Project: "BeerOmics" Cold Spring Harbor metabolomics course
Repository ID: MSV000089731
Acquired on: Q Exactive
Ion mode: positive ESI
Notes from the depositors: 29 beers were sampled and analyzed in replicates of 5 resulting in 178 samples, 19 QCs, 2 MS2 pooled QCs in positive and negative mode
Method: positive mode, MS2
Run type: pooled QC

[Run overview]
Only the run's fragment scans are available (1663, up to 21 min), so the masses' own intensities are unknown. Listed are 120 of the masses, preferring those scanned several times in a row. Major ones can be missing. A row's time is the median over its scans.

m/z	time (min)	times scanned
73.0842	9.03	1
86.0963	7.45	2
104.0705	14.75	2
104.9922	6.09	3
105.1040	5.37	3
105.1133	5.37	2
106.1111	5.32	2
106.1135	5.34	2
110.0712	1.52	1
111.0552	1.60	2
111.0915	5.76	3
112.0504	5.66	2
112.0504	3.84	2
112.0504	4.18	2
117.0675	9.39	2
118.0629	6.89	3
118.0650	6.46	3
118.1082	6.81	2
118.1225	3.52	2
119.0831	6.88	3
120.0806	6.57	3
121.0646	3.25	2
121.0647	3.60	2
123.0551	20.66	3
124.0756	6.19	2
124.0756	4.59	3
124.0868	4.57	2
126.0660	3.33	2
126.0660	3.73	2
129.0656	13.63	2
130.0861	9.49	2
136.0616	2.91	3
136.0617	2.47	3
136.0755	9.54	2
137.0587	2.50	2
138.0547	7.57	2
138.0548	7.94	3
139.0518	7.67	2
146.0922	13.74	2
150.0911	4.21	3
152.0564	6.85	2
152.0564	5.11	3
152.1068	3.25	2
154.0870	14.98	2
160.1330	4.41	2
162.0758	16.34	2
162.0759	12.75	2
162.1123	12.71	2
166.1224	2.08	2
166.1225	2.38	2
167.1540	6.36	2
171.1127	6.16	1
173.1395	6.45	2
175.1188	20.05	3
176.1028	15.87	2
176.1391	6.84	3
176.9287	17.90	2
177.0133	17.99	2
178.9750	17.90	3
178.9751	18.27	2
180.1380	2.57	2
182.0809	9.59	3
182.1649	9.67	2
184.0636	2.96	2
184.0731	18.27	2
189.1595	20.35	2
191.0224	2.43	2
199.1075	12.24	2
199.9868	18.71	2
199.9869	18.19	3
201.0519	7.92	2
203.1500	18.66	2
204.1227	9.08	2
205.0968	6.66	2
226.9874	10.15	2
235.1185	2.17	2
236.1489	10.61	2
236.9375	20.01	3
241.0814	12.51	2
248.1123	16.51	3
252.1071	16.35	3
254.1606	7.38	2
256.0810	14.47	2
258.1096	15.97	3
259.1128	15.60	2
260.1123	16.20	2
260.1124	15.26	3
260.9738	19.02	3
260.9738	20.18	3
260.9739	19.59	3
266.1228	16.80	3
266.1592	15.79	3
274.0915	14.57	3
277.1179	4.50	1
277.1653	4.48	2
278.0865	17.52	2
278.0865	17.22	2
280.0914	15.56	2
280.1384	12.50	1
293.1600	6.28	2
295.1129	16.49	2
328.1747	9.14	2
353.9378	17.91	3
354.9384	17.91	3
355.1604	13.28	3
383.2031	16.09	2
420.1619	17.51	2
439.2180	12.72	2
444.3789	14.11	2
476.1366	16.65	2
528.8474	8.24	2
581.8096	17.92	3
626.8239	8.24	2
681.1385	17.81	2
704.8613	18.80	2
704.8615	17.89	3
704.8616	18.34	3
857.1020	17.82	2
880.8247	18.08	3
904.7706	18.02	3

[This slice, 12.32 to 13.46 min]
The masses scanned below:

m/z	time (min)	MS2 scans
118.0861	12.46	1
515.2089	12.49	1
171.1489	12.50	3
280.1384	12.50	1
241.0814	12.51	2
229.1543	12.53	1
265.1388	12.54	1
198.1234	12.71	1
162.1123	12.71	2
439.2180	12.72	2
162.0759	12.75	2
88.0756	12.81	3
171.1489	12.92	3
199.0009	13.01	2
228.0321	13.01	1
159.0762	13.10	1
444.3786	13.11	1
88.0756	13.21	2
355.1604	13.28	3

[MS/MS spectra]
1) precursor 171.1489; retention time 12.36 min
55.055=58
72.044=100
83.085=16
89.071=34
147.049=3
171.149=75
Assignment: C9H19N2O+; most likely C9H18N2O as [M+H]+. No structure assigned.
Ranked candidates for C9H18N2O [M+H]+: 3-Cyclohexyl-1,1-dimethylurea, CN(C)C(=O)NC1CCCCC1 (0.26); other (0.74)
Assigned peaks: m/z 171.149 precursor; m/z 89.071 C3H9N2O+ (loss of C6H10); m/z 83.085 C6H11+ (loss of C3H8N2O); m/z 72.044 C3H6NO+ (loss of C6H13N); m/z 55.055 C4H7+

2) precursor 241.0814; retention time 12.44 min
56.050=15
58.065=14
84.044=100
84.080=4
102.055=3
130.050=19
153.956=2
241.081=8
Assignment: Composition C10H13N2O5+; not identified further.
Ranked candidates for C10H14N2O6 [M+H-H2O]+: PyroGlu-Glu, O=C(O)CCC(NC(=O)C1CCC(=O)N1)C(=O)O (0.21); O=C(O)CCC1N=C(O)C(CCC(=O)O)N=C1O (0.04); NC(CCC(=O)O)C(=O)N1C(=O)CCC1C(=O)O (in silico) (0.03); other (0.72)
Assigned peaks: m/z 241.081 precursor; m/z 130.050 C5H8NO3+; m/z 84.044 C4H6NO+; m/z 58.065 C3H8N+; m/z 56.050 C3H6N+

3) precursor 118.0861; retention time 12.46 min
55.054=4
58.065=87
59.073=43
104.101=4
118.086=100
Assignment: Composition C5H12NO2+; not identified further.
Assigned peaks: m/z 118.086 precursor; m/z 58.065 C3H8N+ (loss of C2H4O2); m/z 55.054 C4H7+ (loss of CH5NO2)

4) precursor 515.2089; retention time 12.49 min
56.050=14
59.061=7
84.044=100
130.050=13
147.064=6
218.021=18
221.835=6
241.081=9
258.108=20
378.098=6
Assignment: Ion formula probably C20H31N6O10+.
Assigned peaks: m/z 258.108 C10H16N3O5+; m/z 241.081 C10H13N2O5+; m/z 218.021 C11H6O5+•; m/z 130.050 C5H8NO3+; m/z 84.044 C4H6NO+; m/z 59.061 C2H7N2+; m/z 56.050 C3H6N+

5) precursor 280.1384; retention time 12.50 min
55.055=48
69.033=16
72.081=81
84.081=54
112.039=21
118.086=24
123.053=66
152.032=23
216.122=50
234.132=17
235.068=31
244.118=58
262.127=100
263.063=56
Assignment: C11H22NO7+; most likely C11H21NO7 as [M+H]+. No structure assigned.
Ranked candidates for C11H21NO7 [M+H]+: CC(C)C(NCC(=O)C(O)C(O)C(O)CO)C(=O)O (0.09); N-(1-Deoxy-1-fructosyl)valine, CC(C)C(NCC1(O)OC(CO)C(O)C1O)C(=O)O (0.08); N-(1-deoxy-fructopyranos-1-yl)-valine betaine, CC(C)C(NCC1(O)OCC(O)C(O)C1O)C(=O)O (0.06); other (0.77)
Assigned peaks: m/z 262.127 C11H20NO6+ (loss of H2O); m/z 244.118 C11H18NO5+ (loss of 2 H2O); m/z 216.122 C10H18NO4+ (loss of CH2O2 + H2O); m/z 118.086 C5H12NO2+; m/z 112.039 C5H6NO2+; m/z 84.081 C5H10N+; m/z 72.081 C4H10N+; m/z 69.033 C4H5O+; m/z 55.055 C4H7+

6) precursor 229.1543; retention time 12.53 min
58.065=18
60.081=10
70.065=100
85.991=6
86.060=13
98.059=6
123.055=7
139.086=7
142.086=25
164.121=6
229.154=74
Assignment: Composition C11H21N2O3+; not identified further.
Assigned peaks: m/z 229.154 precursor; m/z 142.086 C7H12NO2+ (loss of C4H9NO); m/z 139.086 C7H11N2O+ (loss of C4H10O2); m/z 123.055 C6H7N2O+; m/z 98.059 C5H8NO+; m/z 86.060 C4H8NO+; m/z 70.065 C4H8N+; m/z 60.081 C3H10N+; m/z 58.065 C3H8N+

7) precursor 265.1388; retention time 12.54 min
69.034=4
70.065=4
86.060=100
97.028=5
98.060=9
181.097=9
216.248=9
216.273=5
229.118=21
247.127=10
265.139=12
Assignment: C10H21N2O6+; most likely C10H20N2O6 as [M+H]+. No structure assigned.
Ranked candidates for C10H20N2O6 [M+H]+: NC(=O)CCCNCC(=O)C(O)C(O)C(O)CO (in silico) (0.17); NC(=O)CCCNCC1(O)OC(CO)C(O)C1O (in silico) (0.03); other (0.80)
Assigned peaks: m/z 265.139 precursor; m/z 229.118 C10H17N2O4+ (loss of 2 H2O); m/z 181.097 C9H13N2O2+; m/z 98.060 C5H8NO+; m/z 97.028 C5H5O2+; m/z 86.060 C4H8NO+; m/z 69.034 C4H5O+

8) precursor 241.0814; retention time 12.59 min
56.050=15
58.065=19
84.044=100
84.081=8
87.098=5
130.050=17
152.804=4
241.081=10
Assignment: Composition C10H13N2O5+; not identified further.
Ranked candidates for C10H14N2O6 [M+H-H2O]+: PyroGlu-Glu, O=C(O)CCC(NC(=O)C1CCC(=O)N1)C(=O)O (0.21); O=C(O)CCC1N=C(O)C(CCC(=O)O)N=C1O (0.04); NC(CCC(=O)O)C(=O)N1C(=O)CCC1C(=O)O (in silico) (0.03); other (0.72)
Assigned peaks: m/z 241.081 precursor; m/z 130.050 C5H8NO3+; m/z 84.081 C5H10N+; m/z 84.044 C4H6NO+; m/z 58.065 C3H8N+; m/z 56.050 C3H6N+

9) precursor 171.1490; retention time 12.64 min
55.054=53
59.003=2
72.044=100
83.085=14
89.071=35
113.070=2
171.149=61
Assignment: [M+H]+ of C9H18N2O, probably 3-Cyclohexyl-1,1-dimethylurea, CN(C)C(=O)NC1CCCCC1.
Ranked candidates for C9H18N2O [M+H]+: 3-Cyclohexyl-1,1-dimethylurea, CN(C)C(=O)NC1CCCCC1 (0.71); other (0.29)
Assigned peaks: m/z 171.149 precursor; m/z 89.071 C3H9N2O+ (loss of C6H10); m/z 83.085 C6H11+ (loss of C3H8N2O); m/z 72.044 C3H6NO+ (loss of C6H13N); m/z 55.054 C4H7+

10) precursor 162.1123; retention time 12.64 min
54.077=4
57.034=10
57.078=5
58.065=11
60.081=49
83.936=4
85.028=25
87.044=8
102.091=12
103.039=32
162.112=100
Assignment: Composition C7H16NO3+; not identified further.
Assigned peaks: m/z 162.112 precursor; m/z 103.039 C4H7O3+ (loss of C3H9N); m/z 102.091 C5H12NO+ (loss of C2H4O2); m/z 87.044 C4H7O2+ (loss of C3H9NO); m/z 85.028 C4H5O2+; m/z 60.081 C3H10N+; m/z 58.065 C3H8N+; m/z 57.034 C3H5O+

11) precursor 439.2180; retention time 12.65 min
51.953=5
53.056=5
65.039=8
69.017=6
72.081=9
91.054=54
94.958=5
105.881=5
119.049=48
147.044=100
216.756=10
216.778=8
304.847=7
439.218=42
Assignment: Low-mass fragments fit 91.054 C7H7+, 72.081 C4H10N+, 65.039 C5H5+. Possible markers: 91.054 (benzyl or tropylium). Tentative formulas, best first: C20H31N4O7+ 0.19.

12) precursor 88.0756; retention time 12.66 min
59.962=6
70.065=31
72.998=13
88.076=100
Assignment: C4H10NO+; most likely C4H9NO as [M+H]+. No structure assigned.
Ranked candidates for C4H9NO [M+H]+: 2-(1-Aziridinyl)ethanol, OCCN1CC1 (0.26); 2-aminobut-3-en-2-ol, C=CC(C)(N)O (0.05); (1-methylaziridin-2-yl)methanol, CN1CC1CO (0.04); other (0.65)
Assigned peaks: m/z 88.076 precursor; m/z 70.065 C4H8N+ (loss of H2O)

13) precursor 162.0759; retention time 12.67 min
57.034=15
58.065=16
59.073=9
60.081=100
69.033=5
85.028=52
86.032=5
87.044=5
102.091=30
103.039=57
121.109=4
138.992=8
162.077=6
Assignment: Composition C6H12NO4+; not identified further.
Assigned peaks: m/z 162.077 precursor; m/z 103.039 C4H7O3+ (loss of C2H5NO); m/z 87.044 C4H7O2+ (loss of C2H5NO2); m/z 85.028 C4H5O2+ (loss of C2H7NO2); m/z 69.033 C4H5O+ (loss of C2H7NO3); m/z 60.081 C3H10N+; m/z 58.065 C3H8N+; m/z 57.034 C3H5O+

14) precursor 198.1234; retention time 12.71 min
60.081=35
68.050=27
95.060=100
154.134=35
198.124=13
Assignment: [M+H]+ of C9H15N3O2, probably Hercynine, C[N+](C)(C)C(Cc1cnc[nH]1)C(=O)[O-].
Ranked candidates for C9H15N3O2 [M+H]+: Hercynine, C[N+](C)(C)C(Cc1cnc[nH]1)C(=O)[O-] (0.71); other (0.29)
Assigned peaks: m/z 198.124 precursor; m/z 154.134 C8H16N3+ (loss of CO2); m/z 95.060 C5H7N2+; m/z 68.050 C4H6N+; m/z 60.081 C3H10N+ protonated trimethylamine

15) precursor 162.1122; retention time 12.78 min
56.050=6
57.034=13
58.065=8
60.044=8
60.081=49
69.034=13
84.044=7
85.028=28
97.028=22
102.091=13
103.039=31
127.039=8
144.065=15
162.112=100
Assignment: [M+H]+ of C7H15NO3. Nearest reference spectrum Carnitine, C[N+](C)(C)CC(O)CC(=O)[O-]; the fit is partial, so an isomer is as likely.
Assigned peaks: m/z 162.112 precursor; m/z 103.039 C4H7O3+ (loss of C3H9N); m/z 102.091 C5H12NO+ (loss of C2H4O2); m/z 85.028 C4H5O2+; m/z 60.081 C3H10N+; m/z 58.065 C3H8N+; m/z 57.034 C3H5O+

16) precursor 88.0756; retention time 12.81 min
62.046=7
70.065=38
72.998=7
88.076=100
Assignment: C4H10NO+; most likely C4H9NO as [M+H]+. No structure assigned.
Ranked candidates for C4H9NO [M+H]+: 2-(1-Aziridinyl)ethanol, OCCN1CC1 (0.26); (1-methylaziridin-2-yl)methanol, CN1CC1CO (0.05); 2-aminobut-3-en-2-ol, C=CC(C)(N)O (0.05); other (0.64)
Assigned peaks: m/z 88.076 precursor; m/z 70.065 C4H8N+ (loss of H2O)

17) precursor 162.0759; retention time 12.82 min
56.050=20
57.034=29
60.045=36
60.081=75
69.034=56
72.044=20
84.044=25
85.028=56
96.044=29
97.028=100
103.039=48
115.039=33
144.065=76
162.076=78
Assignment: Composition C6H12NO4+; not identified further.
Assigned peaks: m/z 162.076 precursor; m/z 144.065 C6H10NO3+ (loss of H2O); m/z 115.039 C5H7O3+ (loss of CH5NO); m/z 103.039 C4H7O3+ (loss of C2H5NO); m/z 97.028 C5H5O2+; m/z 96.044 C5H6NO+; m/z 85.028 C4H5O2+ (loss of C2H7NO2); m/z 84.044 C4H6NO+ (loss of C2H6O3); m/z 72.044 C3H6NO+ (loss of C3H6O3); m/z 69.034 C4H5O+ (loss of C2H7NO3); m/z 60.081 C3H10N+; m/z 60.045 C2H6NO+; m/z 57.034 C3H5O+; m/z 56.050 C3H6N+

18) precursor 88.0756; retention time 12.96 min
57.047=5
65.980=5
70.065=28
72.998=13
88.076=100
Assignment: C4H10NO+; most likely C4H9NO as [M+H]+. No structure assigned.
Ranked candidates for C4H9NO [M+H]+: 2-(1-Aziridinyl)ethanol, OCCN1CC1 (0.30); 2-aminobut-3-en-2-ol, C=CC(C)(N)O (0.04); 3-aminobut-3-en-2-ol, C=C(N)C(C)O (0.03); other (0.63)
Assigned peaks: m/z 88.076 precursor; m/z 70.065 C4H8N+ (loss of H2O)

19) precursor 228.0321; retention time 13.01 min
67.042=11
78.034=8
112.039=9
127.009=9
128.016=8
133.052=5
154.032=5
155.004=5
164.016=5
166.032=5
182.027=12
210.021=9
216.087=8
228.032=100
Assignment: C9H10NO4S+; most likely C9H9NO4S as [M+H]+. No structure assigned.
Assigned peaks: m/z 228.032 precursor; m/z 210.021 C9H8NO3S+ (loss of H2O); m/z 182.027 C8H8NO2S+ (loss of CH2O2); m/z 166.032 C8H8NOS+ (loss of CH2O3); m/z 164.016 C8H6NOS+ (loss of CH2O2 + H2O); m/z 155.004 C6H5NO2S+•; m/z 154.032 C7H8NOS+ (loss of C2H2O3); m/z 133.052 C8H7NO+•; m/z 128.016 C5H6NOS+; m/z 127.009 C5H5NOS+•; m/z 112.039 C5H6NO2+; m/z 78.034 C5H4N+

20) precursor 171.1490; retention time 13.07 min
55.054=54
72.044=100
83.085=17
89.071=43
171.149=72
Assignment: C9H19N2O+; most likely C9H18N2O as [M+H]+. No structure assigned.
Ranked candidates for C9H18N2O [M+H]+: 3-Cyclohexyl-1,1-dimethylurea, CN(C)C(=O)NC1CCCCC1 (0.26); other (0.74)
Assigned peaks: m/z 171.149 precursor; m/z 89.071 C3H9N2O+ (loss of C6H10); m/z 83.085 C6H11+ (loss of C3H8N2O); m/z 72.044 C3H6NO+ (loss of C6H13N); m/z 55.054 C4H7+

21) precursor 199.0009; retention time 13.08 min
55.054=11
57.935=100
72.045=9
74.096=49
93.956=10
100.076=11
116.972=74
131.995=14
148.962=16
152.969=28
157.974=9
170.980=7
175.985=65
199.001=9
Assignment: Likely inorganic or metal-containing ion.

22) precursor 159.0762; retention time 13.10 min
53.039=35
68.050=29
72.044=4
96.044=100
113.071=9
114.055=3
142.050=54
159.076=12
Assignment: C6H11N2O3+; most likely C6H10N2O3 as [M+H]+. No structure assigned.
Ranked candidates for C6H10N2O3 [M+H]+: 4-Methylene-glutamine, C=C(CC(N)C(=O)O)C(N)=O (0.10); 2-amino-6-imino-5-oxohexanoic acid, N=CC(=O)CCC(N)C(=O)O (0.06); 2,5-diamino-3-methylidene-5-oxopentanoic acid, C=C(CC(N)=O)C(N)C(=O)O (0.06); other (0.78)
Assigned peaks: m/z 159.076 precursor; m/z 142.050 C6H8NO3+ (loss of NH3); m/z 113.071 C5H9N2O+ (loss of CH2O2); m/z 96.044 C5H6NO+ (loss of CH5NO2); m/z 72.044 C3H6NO+ (loss of C3H5NO2); m/z 68.050 C4H6N+ (loss of C2H5NO3); m/z 53.039 C4H5+

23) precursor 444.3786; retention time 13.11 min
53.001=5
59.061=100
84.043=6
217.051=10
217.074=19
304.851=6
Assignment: Low-mass fragments fit 59.061 C2H7N2+. Tentative formulas, best first: C24H50N3O4+ 0.11.

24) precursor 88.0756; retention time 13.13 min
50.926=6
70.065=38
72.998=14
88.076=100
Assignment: C4H10NO+; most likely C4H9NO as [M+H]+. No structure assigned.
Ranked candidates for C4H9NO [M+H]+: 2-(1-Aziridinyl)ethanol, OCCN1CC1 (0.26); (1-methylaziridin-2-yl)methanol, CN1CC1CO (0.05); 1-(methylamino)prop-2-en-1-ol, C=CC(O)NC (0.04); other (0.65)
Assigned peaks: m/z 88.076 precursor; m/z 70.065 C4H8N+ (loss of H2O)

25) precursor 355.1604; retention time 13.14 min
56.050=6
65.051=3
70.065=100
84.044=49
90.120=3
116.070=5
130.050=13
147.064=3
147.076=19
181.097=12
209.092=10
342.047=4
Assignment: C15H23N4O6+; most likely C15H22N4O6 as [M+H]+. No structure assigned.
Ranked candidates: Glu-Pro-Gln, NC(=O)CCC(NC(=O)C1CCCN1C(=O)C(N)CCC(=O)O)C(=O)O as [M+H-H2O]+ (0.19); NC(=O)CCC(NC(=O)C1CCCN1C(=O)C1CCC(=O)N1)C(=O)O as [M+H]+ (in silico) (0.15); other (0.66)
Assigned peaks: m/z 209.092 C10H13N2O3+; m/z 181.097 C9H13N2O2+; m/z 147.076 C5H11N2O3+; m/z 130.050 C5H8NO3+; m/z 116.070 C5H10NO2+; m/z 84.044 C4H6NO+; m/z 70.065 C4H8N+; m/z 56.050 C3H6N+

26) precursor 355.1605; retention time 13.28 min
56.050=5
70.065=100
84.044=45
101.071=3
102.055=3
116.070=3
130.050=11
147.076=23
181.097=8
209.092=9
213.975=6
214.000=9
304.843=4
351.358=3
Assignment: C15H23N4O6+; most likely C15H22N4O6 as [M+H]+. No structure assigned.
Ranked candidates: Glu-Pro-Gln, NC(=O)CCC(NC(=O)C1CCCN1C(=O)C(N)CCC(=O)O)C(=O)O as [M+H-H2O]+ (0.19); NC(=O)CCC(NC(=O)C1CCCN1C(=O)C1CCC(=O)N1)C(=O)O as [M+H]+ (in silico) (0.15); other (0.66)
Assigned peaks: m/z 209.092 C10H13N2O3+; m/z 181.097 C9H13N2O2+; m/z 147.076 C5H11N2O3+; m/z 130.050 C5H8NO3+; m/z 84.044 C4H6NO+; m/z 70.065 C4H8N+; m/z 56.050 C3H6N+

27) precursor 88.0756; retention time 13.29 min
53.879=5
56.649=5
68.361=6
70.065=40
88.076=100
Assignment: C4H10NO+; most likely C4H9NO as [M+H]+. No structure assigned. This scan alone may not settle the call.
Ranked candidates for C4H9NO [M+H]+: 2-(1-Aziridinyl)ethanol, OCCN1CC1 (0.24); (1-methylaziridin-2-yl)methanol, CN1CC1CO (0.04); 1-(methylamino)prop-2-en-1-ol, C=CC(O)NC (0.04); other (0.68)
Assigned peaks: m/z 88.076 precursor; m/z 70.065 C4H8N+ (loss of H2O)

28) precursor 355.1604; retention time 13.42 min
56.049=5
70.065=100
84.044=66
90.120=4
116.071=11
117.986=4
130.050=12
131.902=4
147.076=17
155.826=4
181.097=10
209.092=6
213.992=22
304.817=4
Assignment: C15H23N4O6+; most likely C15H22N4O6 as [M+H]+. No structure assigned.
Ranked candidates: Glu-Pro-Gln, NC(=O)CCC(NC(=O)C1CCCN1C(=O)C(N)CCC(=O)O)C(=O)O as [M+H-H2O]+ (0.19); NC(=O)CCC(NC(=O)C1CCCN1C(=O)C1CCC(=O)N1)C(=O)O as [M+H]+ (in silico) (0.15); other (0.66)
Assigned peaks: m/z 209.092 C10H13N2O3+; m/z 181.097 C9H13N2O2+; m/z 147.076 C5H11N2O3+; m/z 130.050 C5H8NO3+; m/z 116.071 C5H10NO2+; m/z 84.044 C4H6NO+; m/z 70.065 C4H8N+; m/z 56.049 C3H6N+

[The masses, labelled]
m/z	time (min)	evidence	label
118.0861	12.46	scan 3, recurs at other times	C5H12NO2+ (perhaps background, or a peak's tail)
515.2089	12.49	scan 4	tentatively C20H31N6O10+
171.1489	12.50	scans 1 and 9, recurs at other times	likely 3-Cyclohexyl-1,1-dimethylurea, C9H18N2O [M+H]+ (perhaps background, or a peak's tail)
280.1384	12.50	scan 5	probably C11H21NO7 [M+H]+
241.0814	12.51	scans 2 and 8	C10H13N2O5+
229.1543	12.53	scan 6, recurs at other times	C11H21N2O3+ (perhaps background, or a peak's tail)
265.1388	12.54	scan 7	probably C10H20N2O6 [M+H]+
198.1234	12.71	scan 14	likely Hercynine, C9H15N3O2 [M+H]+
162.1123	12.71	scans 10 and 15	tentatively Carnitine or an isomer, C7H15NO3 [M+H]+
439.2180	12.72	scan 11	unknown
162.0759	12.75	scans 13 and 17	C6H12NO4+
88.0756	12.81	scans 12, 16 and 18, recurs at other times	probably C4H9NO [M+H]+ (perhaps background, or a peak's tail)
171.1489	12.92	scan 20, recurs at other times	probably C9H18N2O [M+H]+ (perhaps background, or a peak's tail)
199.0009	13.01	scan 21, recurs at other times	probably an inorganic or metal-containing ion (perhaps background, or a peak's tail)
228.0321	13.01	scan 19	probably C9H9NO4S [M+H]+
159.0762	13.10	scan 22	probably C6H10N2O3 [M+H]+
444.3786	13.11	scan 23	unknown
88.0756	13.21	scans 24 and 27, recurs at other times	probably C4H9NO [M+H]+ (perhaps background, or a peak's tail)
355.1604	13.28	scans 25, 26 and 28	probably C15H22N4O6 [M+H]+